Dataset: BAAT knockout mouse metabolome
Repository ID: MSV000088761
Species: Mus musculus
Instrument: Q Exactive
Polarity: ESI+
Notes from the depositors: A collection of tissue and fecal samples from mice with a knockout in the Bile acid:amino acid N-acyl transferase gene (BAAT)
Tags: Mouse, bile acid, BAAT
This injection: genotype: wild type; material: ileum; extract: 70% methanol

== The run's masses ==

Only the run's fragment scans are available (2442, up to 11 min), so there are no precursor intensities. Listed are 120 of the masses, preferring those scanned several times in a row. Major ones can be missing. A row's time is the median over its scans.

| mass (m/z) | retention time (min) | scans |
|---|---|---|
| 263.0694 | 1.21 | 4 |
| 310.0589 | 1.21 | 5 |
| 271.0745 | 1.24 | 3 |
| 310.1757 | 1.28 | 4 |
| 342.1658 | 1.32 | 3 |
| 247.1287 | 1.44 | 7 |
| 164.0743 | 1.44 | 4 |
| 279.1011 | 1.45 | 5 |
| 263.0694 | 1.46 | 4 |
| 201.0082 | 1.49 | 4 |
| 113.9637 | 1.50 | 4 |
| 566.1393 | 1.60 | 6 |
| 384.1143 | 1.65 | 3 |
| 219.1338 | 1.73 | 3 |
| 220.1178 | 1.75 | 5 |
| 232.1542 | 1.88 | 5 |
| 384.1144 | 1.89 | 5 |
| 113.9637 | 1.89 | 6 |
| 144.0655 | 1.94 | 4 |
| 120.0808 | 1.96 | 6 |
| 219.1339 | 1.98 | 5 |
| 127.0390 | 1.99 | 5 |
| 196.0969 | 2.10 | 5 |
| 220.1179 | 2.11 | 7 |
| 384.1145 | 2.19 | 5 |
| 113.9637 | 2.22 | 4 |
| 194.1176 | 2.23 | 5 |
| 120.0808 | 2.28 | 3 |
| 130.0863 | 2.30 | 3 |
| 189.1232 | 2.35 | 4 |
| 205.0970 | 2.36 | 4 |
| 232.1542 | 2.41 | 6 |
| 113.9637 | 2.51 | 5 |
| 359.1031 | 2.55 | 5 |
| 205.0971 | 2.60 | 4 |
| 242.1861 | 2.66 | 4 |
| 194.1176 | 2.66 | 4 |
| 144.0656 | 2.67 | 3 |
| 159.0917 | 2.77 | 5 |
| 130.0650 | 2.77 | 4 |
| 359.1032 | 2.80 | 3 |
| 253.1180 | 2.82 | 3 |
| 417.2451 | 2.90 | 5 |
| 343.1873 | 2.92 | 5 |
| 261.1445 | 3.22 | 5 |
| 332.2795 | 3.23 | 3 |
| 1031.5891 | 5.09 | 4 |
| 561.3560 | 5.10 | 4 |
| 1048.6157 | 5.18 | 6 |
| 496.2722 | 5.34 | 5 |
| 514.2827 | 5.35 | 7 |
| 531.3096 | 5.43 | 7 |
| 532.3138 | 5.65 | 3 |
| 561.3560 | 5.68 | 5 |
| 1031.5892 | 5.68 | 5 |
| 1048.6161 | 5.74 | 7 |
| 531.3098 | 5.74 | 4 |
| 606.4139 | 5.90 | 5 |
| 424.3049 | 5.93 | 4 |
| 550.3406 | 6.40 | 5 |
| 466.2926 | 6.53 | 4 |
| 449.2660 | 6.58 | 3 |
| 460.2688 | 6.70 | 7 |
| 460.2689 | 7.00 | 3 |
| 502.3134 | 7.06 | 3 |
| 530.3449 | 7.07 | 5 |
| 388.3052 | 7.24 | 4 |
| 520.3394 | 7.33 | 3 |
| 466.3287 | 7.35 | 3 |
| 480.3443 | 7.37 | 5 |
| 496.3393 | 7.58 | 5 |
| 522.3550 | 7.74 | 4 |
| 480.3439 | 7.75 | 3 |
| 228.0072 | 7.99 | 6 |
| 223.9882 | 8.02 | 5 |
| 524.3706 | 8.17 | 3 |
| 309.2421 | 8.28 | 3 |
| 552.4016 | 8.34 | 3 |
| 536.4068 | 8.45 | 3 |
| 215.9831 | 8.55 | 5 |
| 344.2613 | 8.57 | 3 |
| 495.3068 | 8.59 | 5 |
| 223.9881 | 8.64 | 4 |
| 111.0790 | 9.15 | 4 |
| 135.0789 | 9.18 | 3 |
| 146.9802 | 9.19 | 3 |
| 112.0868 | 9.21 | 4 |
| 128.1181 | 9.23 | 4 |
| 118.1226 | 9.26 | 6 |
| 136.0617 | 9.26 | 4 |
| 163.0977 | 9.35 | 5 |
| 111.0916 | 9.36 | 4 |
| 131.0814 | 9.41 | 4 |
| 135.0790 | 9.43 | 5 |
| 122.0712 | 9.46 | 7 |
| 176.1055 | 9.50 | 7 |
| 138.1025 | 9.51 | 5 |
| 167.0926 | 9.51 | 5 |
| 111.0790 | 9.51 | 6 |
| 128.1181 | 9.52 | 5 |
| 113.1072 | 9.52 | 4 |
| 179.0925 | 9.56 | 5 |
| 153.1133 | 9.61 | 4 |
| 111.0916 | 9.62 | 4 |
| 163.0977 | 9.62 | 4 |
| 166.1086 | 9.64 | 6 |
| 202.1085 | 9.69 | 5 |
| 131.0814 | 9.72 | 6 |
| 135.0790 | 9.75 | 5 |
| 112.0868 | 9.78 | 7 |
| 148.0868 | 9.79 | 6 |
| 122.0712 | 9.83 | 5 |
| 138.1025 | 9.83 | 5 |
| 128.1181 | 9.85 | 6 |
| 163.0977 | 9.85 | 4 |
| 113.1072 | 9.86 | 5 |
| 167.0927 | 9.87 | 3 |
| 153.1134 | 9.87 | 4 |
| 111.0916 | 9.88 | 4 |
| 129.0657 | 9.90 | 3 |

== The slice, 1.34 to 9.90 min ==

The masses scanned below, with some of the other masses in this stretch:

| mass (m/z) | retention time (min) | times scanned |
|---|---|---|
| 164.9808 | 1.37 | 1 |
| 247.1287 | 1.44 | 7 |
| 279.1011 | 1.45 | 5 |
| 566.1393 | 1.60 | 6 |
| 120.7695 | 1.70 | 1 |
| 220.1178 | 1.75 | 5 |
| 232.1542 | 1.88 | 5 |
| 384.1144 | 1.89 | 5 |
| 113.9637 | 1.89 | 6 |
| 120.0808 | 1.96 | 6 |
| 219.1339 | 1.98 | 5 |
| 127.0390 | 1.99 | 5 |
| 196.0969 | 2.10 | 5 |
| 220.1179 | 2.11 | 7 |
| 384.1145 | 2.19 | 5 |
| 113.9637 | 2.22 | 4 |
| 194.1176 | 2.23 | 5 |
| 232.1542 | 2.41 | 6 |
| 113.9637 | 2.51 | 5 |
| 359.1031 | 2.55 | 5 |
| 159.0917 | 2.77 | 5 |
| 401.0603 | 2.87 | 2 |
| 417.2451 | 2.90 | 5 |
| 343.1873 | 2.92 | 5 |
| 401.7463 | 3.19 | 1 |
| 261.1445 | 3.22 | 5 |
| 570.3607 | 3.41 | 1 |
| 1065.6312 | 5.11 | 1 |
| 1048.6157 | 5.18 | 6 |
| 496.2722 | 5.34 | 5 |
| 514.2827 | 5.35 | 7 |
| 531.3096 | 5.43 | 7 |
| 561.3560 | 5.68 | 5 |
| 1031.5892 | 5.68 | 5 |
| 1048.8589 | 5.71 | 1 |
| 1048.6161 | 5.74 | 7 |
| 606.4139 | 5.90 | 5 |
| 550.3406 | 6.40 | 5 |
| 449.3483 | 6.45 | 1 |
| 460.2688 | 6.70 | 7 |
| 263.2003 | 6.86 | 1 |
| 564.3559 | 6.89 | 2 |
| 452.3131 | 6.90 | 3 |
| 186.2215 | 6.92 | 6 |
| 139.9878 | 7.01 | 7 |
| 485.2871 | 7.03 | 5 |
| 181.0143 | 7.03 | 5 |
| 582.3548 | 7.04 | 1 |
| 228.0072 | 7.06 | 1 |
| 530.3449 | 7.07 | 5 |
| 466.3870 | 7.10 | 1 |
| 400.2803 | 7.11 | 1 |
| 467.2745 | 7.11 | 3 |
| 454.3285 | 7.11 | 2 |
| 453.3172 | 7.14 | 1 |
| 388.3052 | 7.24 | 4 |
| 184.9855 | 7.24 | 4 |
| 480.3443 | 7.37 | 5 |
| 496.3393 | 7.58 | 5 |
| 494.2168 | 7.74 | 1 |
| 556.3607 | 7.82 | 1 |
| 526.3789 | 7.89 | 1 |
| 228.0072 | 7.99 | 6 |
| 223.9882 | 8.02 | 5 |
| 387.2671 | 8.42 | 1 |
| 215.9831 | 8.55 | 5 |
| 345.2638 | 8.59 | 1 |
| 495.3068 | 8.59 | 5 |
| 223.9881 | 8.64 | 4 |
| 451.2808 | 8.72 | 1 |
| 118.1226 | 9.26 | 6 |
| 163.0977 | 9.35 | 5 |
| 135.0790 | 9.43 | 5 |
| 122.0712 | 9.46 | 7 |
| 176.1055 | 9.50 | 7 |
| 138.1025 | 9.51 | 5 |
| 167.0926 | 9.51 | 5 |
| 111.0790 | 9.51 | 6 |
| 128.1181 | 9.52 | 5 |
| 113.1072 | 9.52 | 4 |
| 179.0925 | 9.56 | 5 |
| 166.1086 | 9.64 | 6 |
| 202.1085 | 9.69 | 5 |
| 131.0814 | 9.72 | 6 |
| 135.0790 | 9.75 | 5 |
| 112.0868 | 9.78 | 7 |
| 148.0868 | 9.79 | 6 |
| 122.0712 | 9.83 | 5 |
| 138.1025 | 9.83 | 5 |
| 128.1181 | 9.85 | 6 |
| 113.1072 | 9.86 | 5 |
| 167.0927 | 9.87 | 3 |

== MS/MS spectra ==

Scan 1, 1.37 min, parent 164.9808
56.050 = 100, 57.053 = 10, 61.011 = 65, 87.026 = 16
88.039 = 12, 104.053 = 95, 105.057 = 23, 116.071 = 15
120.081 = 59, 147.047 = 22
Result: Unknown.

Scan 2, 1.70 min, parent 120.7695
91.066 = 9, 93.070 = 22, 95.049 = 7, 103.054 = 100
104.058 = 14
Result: Unknown.

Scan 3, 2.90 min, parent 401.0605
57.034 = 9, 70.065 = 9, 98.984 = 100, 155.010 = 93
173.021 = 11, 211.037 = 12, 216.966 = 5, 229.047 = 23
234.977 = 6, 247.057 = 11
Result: Tentatively bis(glycerophospho)glycerol, O=P(O)(OCC(O)CO)OCC(O)COP(=O)(O)OCC(O)CO (C9H22O13P2, [M+H]+). Class: Organic phosphoric acids and derivatives.
Possible structures for C9H22O13P2 [M+H]+ (probability): bis(glycerophospho)glycerol, O=P(O)(OCC(O)CO)OCC(O)COP(=O)(O)OCC(O)CO (0.62) | O=P(O)(OCC(O)CO)OP(=O)(OCC(O)CO)OCC(O)CO (0.08) | other (0.30)
Peak assignments: 247.057: C6H16O8P+ | 234.977: C3H9O8P2+ | 229.047: C6H14O7P+ | 216.966: C3H7O7P2+ | 211.037: C6H12O6P+ | 173.021: C3H10O6P+ | 155.010: C3H8O5P+ | 98.984: H4O4P+ | 57.034: C3H5O+

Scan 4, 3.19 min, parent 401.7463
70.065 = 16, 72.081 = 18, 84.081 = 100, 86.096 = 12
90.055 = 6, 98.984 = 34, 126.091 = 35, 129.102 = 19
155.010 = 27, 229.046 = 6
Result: Low-mass fragments fit 129.102 C6H13N2O+, 126.091 C7H12NO+, 90.055 C3H8NO2+, 86.096 C5H12N+, 84.081 C5H10N+, 72.081 C4H10N+, 70.065 C4H8N+.

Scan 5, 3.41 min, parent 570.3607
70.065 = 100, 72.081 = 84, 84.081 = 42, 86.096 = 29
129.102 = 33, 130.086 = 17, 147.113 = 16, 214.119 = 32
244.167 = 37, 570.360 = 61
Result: Low-mass fragments fit 147.113 C6H15N2O2+, 130.086 C6H12NO2+, 129.102 C6H13N2O+, 86.096 C5H12N+, 84.081 C5H10N+, 72.081 C4H10N+, 70.065 C4H8N+.

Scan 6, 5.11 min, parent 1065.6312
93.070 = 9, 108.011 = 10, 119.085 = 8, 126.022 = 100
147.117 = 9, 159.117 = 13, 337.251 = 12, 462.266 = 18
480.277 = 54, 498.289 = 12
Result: Low-mass fragments fit 159.117 C12H15+, 147.117 C11H15+, 119.085 C9H11+, 93.070 C7H9+.

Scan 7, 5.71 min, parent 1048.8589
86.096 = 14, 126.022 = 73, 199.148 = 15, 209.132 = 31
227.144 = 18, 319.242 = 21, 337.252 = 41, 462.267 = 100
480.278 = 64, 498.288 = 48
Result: Low-mass fragments fit 86.096 C5H12N+.

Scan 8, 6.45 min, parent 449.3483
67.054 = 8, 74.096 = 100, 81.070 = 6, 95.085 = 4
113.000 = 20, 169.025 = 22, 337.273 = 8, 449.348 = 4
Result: Low-mass fragments fit 81.070 C6H9+, 74.096 C4H12N+, 67.054 C5H7+. Tentative formulas, best first: C25H45N4O3+ 0.33.

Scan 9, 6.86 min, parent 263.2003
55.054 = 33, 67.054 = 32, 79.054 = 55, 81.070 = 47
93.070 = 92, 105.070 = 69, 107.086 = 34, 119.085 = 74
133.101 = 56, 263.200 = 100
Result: A weak lead: FA 17:3;O, C17H28O3, [M+H-H2O]+.
Peak assignments: 263.200: C17H27O2+ precursor | 133.101: C10H13+ | 119.085: C9H11+ | 107.086: C8H11+ | 105.070: C8H9+ | 93.070: C7H9+ | 81.070: C6H9+ | 79.054: C6H7+ | 67.054: C5H7+ | 55.054: C4H7+

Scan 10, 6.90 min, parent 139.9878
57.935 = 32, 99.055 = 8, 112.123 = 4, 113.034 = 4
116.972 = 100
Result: Reads as inorganic or metal-containing ion. This scan alone may not settle the call.

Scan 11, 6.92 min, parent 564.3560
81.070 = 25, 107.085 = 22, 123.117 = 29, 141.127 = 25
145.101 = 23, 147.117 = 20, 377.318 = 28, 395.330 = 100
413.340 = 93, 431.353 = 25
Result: Ion C28H54NO8S+, likely [M+NH4]+ of C28H50O8S; structure open. Class: Steroids and steroid derivatives.
Possible structures for C28H50O8S [M+NH4]+ (probability): CC(CCC(C)(O)C(C)(C)OS(=O)(=O)O)C1CCC2C3C(O)CC4CC(O)CCC4(C)C3CC(O)C12C (in silico) (0.13) | other (0.87)
Peak assignments: 147.117: C11H15+ | 145.101: C11H13+ | 141.127: C9H17O+ | 123.117: C9H15+ | 107.085: C8H11+ | 81.070: C6H9+

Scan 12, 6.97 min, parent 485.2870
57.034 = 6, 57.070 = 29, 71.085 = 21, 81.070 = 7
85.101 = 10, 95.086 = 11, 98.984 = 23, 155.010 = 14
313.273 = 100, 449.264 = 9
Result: A weak lead: LPG 16:0, C22H45O9P, [M+H]+.
Peak assignments: 449.264: C22H42O7P+ (2 H2O lost) | 313.273: C19H37O3+ | 155.010: C3H8O5P+ | 98.984: H4O4P+ | 95.086: C7H11+ | 85.101: C6H13+ | 81.070: C6H9+ | 71.085: C5H11+ | 57.070: C4H9+ | 57.034: C3H5O+

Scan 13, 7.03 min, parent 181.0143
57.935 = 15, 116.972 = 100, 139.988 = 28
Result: Reads as inorganic or metal-containing ion.

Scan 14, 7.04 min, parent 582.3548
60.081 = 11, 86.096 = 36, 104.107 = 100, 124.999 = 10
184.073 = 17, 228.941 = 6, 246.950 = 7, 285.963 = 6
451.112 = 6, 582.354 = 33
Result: A weak lead: LPC 23:6, C31H53NO7P, [M]+.
Peak assignments: 582.354: C31H53NO7P+ precursor | 184.073: C5H15NO4P+ | 124.999: C2H6O4P+ | 104.107: C5H14NO+ | 86.096: C5H12N+ | 60.081: C3H10N+

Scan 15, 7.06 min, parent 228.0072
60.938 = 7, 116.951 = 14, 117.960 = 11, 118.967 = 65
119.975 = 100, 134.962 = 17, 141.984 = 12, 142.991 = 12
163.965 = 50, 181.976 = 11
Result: Reads as inorganic or metal-containing ion.

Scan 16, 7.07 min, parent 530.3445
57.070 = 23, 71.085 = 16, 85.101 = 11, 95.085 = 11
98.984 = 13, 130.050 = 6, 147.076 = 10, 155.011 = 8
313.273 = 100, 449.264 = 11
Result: Probably LPG 18:0, C24H49O9P, as [M+NH4]+.
Peak assignments: 449.264: C22H42O7P+ | 313.273: C19H37O3+ | 155.011: C3H8O5P+ | 98.984: H4O4P+ | 95.085: C7H11+ | 85.101: C6H13+ | 71.085: C5H11+ | 57.070: C4H9+

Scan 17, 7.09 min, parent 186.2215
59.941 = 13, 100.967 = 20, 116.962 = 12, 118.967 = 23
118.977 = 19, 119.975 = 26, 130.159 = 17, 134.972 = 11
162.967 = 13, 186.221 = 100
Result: Ion formula C12H28N+; adduct and structure open. Much of the strong signal is not assigned to this ion.

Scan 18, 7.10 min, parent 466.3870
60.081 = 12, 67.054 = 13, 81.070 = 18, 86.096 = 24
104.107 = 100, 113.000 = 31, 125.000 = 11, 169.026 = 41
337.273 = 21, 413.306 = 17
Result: Ion formula probably C28H52NO4+. Class: Steroids and steroid derivatives. This scan alone may not settle the call.
Peak assignments: 337.273: C21H37O3+ | 81.070: C6H9+ | 67.054: C5H7+

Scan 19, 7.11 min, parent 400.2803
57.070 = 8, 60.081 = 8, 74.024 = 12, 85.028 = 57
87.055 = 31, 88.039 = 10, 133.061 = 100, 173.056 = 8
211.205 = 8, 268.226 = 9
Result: [M+H]+ of C20H37N3O5; a weak lead is CCCCCCCCCCCCCC(=O)NCC(=O)NC(CC(N)=O)C(=O)O or something close to it. Class: Carboxylic acids and derivatives.
Peak assignments: 268.226: C16H30NO2+ | 211.205: C14H27O+ | 173.056: C6H9N2O4+ | 133.061: C4H9N2O3+ | 88.039: C3H6NO2+ | 87.055: C3H7N2O+ | 85.028: C4H5O2+ | 74.024: C2H4NO2+ | 60.081: C3H10N+ | 57.070: C4H9+

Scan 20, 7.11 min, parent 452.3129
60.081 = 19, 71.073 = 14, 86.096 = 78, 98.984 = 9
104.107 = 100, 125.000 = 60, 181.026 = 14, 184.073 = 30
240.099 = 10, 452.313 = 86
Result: Ion C22H47NO6P+, likely [M+H]+ of C22H46NO6P; structure open. Class: Glycerophospholipids.
Peak assignments: 452.313: C22H47NO6P+ precursor | 240.099: C8H19NO5P+ | 184.073: C5H15NO4P+ | 181.026: C5H10O5P+ | 125.000: C2H6O4P+ | 104.107: C5H14NO+ | 98.984: H4O4P+ | 86.096: C5H12N+ | 60.081: C3H10N+

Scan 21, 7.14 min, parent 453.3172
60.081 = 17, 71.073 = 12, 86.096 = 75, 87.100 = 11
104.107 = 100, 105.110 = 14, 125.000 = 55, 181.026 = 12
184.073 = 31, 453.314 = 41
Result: Low-mass fragments fit 104.107 C5H14NO+, 86.096 C5H12N+, 60.081 C3H10N+.

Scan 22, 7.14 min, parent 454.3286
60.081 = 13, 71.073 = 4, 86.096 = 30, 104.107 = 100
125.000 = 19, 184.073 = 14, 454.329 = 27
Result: Probably LPC O-14:0, C22H48NO6P, as [M+H]+.
Peak assignments: 454.329: C22H49NO6P+ precursor | 184.073: C5H15NO4P+ | 125.000: C2H6O4P+ | 104.107: C5H14NO+ | 86.096: C5H12N+ | 60.081: C3H10N+

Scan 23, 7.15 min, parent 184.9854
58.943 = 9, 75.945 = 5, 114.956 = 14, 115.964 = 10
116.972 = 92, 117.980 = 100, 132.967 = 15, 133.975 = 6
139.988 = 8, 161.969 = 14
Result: Reads as inorganic or metal-containing ion.

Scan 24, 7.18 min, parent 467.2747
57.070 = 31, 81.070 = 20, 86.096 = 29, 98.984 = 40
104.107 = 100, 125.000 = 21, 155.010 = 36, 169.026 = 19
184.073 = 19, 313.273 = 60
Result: Low-mass fragments fit 104.107 C5H14NO+, 86.096 C5H12N+, 81.070 C6H9+, 57.070 C4H9+.

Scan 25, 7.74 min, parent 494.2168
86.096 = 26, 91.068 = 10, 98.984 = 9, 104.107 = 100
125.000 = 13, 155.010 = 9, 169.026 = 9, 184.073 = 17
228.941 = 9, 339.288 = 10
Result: Low-mass fragments fit 104.107 C5H14NO+, 86.096 C5H12N+.

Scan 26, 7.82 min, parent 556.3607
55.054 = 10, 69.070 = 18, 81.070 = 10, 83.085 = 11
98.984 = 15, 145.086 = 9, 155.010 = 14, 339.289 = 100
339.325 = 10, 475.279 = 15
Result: Probably LPG 20:1, C26H51O9P, as [M+NH4]+.
Peak assignments: 339.325: C22H43O2+ | 339.289: C21H39O3+ | 155.010: C3H8O5P+ | 145.086: C7H13O3+ | 98.984: H4O4P+ | 83.085: C6H11+ | 81.070: C6H9+ | 69.070: C5H9+ | 55.054: C4H7+

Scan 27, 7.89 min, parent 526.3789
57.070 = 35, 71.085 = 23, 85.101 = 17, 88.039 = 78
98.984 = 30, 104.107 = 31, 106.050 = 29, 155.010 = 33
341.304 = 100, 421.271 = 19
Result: Low-mass fragments fit 106.050 C3H8NO3+, 104.107 C5H14NO+, 88.039 C3H6NO2+, 85.101 C6H13+, 71.085 C5H11+, 57.070 C4H9+.

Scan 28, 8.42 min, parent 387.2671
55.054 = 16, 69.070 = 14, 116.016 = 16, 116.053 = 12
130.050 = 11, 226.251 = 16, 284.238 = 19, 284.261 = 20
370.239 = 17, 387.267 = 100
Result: Low-mass fragments fit 130.050 C5H8NO3+, 69.070 C5H9+, 55.054 C4H7+.

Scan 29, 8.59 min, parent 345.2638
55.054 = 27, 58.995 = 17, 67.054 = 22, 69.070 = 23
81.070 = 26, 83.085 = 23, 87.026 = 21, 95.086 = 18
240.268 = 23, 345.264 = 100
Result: Ion formula probably C19H37O5+.

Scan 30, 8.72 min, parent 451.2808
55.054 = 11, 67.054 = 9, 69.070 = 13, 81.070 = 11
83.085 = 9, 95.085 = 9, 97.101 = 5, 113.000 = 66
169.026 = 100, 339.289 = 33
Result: [M+H]+ of C22H43O7P; a weak lead is CCCCCCCCC=CCCCCCCCC(=O)OCC(O)COP(=O)(O)OC or something close to it. Class: Glycerophospholipids.
Peak assignments: 339.289: C21H39O3+ | 169.026: C4H10O5P+ | 113.000: CH6O4P+ | 97.101: C7H13+ | 95.085: C7H11+ | 83.085: C6H11+ | 81.070: C6H9+ | 69.070: C5H9+ | 67.054: C5H7+ | 55.054: C4H7+

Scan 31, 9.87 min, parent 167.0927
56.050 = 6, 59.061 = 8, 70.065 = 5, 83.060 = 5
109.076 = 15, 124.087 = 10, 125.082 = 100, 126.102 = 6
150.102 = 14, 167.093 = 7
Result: Ion C7H11N4O+, likely [M+H]+ of C7H10N4O; structure open. Class: Organonitrogen compounds.
Possible structures for C7H10N4O [M+H]+ (probability): CC(=O)Nc1nc(C)nc(C)n1 (in silico) (0.09) | CC(=O)Nc1nnc(C)c(C)n1 (in silico) (0.05) | N-(4-amino-2-methylpyrimidin-5-yl)acetamide, CC(=O)Nc1cnc(C)nc1N (0.04) | other (0.82)
Peak assignments: 167.093: C7H11N4O+ precursor | 125.082: C5H9N4+ (C2H2O lost) | 124.087: C6H10N3+ (HNCO lost) | 109.076: C6H9N2+ (CH2N2O lost) | 83.060: C4H7N2+ (C3H4N2O lost) | 70.065: C4H8N+ (C3H3N3O lost) | 59.061: C2H7N2+ | 56.050: C3H6N+

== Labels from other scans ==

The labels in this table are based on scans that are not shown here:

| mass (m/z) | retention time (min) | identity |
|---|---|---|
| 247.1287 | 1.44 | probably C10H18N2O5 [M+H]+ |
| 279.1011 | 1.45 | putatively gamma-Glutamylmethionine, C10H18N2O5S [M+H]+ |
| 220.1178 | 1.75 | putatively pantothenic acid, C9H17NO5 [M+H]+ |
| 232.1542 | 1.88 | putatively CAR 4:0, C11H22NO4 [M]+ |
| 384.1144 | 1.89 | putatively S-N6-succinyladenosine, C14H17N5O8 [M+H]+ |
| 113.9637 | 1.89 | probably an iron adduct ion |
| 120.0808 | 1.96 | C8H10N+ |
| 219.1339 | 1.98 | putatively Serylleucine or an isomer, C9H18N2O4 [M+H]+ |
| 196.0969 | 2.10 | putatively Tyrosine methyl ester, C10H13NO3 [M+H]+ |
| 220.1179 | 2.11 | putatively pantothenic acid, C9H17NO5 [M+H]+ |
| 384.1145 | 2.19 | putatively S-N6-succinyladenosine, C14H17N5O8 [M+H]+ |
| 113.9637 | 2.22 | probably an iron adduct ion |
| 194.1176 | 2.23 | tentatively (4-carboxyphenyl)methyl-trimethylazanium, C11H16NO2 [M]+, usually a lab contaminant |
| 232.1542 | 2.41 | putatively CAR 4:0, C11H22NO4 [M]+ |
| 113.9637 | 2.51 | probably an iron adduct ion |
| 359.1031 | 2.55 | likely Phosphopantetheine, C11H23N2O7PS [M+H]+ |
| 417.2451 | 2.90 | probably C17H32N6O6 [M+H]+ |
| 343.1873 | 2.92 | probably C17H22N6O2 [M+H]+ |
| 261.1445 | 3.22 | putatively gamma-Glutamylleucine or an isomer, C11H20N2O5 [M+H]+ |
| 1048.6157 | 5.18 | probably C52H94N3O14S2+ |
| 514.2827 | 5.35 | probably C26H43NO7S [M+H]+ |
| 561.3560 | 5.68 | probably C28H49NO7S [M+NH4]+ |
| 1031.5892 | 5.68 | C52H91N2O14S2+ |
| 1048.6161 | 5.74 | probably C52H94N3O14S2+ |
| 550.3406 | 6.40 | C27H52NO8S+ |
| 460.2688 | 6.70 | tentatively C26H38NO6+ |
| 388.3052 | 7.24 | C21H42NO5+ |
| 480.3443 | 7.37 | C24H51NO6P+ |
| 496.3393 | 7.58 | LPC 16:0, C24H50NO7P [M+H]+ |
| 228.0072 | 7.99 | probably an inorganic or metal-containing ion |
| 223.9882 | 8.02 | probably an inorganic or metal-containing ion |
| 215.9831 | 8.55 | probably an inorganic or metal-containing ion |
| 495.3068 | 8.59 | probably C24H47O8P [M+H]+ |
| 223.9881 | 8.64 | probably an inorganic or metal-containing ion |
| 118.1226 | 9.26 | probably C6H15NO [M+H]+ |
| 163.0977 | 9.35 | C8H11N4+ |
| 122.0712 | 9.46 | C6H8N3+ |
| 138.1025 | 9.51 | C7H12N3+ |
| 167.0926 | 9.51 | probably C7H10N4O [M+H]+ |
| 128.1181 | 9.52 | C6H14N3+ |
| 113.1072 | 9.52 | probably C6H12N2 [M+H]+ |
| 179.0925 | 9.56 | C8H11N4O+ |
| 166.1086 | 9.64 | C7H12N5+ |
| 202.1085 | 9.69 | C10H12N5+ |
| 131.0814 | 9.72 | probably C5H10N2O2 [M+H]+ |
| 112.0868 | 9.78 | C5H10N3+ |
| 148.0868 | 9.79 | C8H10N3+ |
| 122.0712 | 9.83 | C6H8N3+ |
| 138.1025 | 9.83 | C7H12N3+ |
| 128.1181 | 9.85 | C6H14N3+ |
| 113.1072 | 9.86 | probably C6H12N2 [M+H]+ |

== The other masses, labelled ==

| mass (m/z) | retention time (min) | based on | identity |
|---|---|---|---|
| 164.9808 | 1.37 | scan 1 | unlabelled |
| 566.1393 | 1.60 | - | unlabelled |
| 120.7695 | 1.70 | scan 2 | unlabelled |
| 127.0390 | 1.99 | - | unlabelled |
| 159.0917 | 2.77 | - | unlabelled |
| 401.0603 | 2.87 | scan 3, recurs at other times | tentatively bis(glycerophospho)glycerol, C9H22O13P2 [M+H]+ (perhaps background, or a peak's tail) |
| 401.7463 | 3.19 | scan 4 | unlabelled |
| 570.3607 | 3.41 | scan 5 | unlabelled |
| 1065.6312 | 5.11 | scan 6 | unlabelled |
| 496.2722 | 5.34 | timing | probably [M+H-H2O]+ of the molecule that gives 514.2827 (C26H43NO7S) |
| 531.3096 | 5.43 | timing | probably [M+NH4]+ of the molecule that gives 514.2827 (C26H43NO7S) |
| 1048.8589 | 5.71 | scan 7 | unlabelled |
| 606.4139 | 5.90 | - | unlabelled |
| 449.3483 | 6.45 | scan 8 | unlabelled |
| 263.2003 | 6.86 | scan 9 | tentatively FA 17:3;O, C17H28O3 [M+H-H2O]+ |
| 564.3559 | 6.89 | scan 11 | probably C28H50O8S [M+NH4]+ |
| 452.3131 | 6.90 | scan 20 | probably C22H46NO6P [M+H]+ |
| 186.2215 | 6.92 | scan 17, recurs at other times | probably C12H28N+ (the spectrum may be mixed) (perhaps background, or a peak's tail) |
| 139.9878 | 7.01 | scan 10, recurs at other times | probably an inorganic or metal-containing ion (perhaps background, or a peak's tail) |
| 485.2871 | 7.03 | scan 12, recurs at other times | tentatively LPG 16:0, C22H45O9P [M+H]+ (perhaps background, or a peak's tail) |
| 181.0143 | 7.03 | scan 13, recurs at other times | probably an inorganic or metal-containing ion (perhaps background, or a peak's tail) |
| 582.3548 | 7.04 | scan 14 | tentatively LPC 23:6, C31H53NO7P [M]+ |
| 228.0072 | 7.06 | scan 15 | probably an inorganic or metal-containing ion |
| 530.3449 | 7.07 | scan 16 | likely LPG 18:0, C24H49O9P [M+NH4]+ |
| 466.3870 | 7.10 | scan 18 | tentatively C28H52NO4+ |
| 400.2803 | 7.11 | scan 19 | tentatively CCCCCCCCCCCCCC(=O)NCC(=O)NC(CC(N)=O)C(=O)O or an isomer, C20H37N3O5 [M+H]+ |
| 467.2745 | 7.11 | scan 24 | unlabelled |
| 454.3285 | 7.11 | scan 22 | likely LPC O-14:0, C22H48NO6P [M+H]+ |
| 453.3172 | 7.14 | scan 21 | unlabelled |
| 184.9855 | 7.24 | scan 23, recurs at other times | probably an inorganic or metal-containing ion (perhaps background, or a peak's tail) |
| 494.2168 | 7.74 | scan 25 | unlabelled |
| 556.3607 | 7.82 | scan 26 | likely LPG 20:1, C26H51O9P [M+NH4]+ |
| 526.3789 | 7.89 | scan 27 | unlabelled |
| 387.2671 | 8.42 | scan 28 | unlabelled |
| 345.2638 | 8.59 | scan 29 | tentatively C19H37O5+ |
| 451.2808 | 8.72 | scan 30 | tentatively CCCCCCCCC=CCCCCCCCC(=O)OCC(O)COP(=O)(O)OC or an isomer, C22H43O7P [M+H]+ |
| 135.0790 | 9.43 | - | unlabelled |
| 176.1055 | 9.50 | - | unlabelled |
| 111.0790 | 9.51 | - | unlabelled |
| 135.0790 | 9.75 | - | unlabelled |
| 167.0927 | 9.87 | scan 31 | probably C7H10N4O [M+H]+ |

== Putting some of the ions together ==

- At 5.35 min, 3 masses probably come from one molecule, C26H43NO7S: 514.2827 [M+H]+, 531.3096 [M+NH4]+ and 496.2722 [M+H-H2O]+.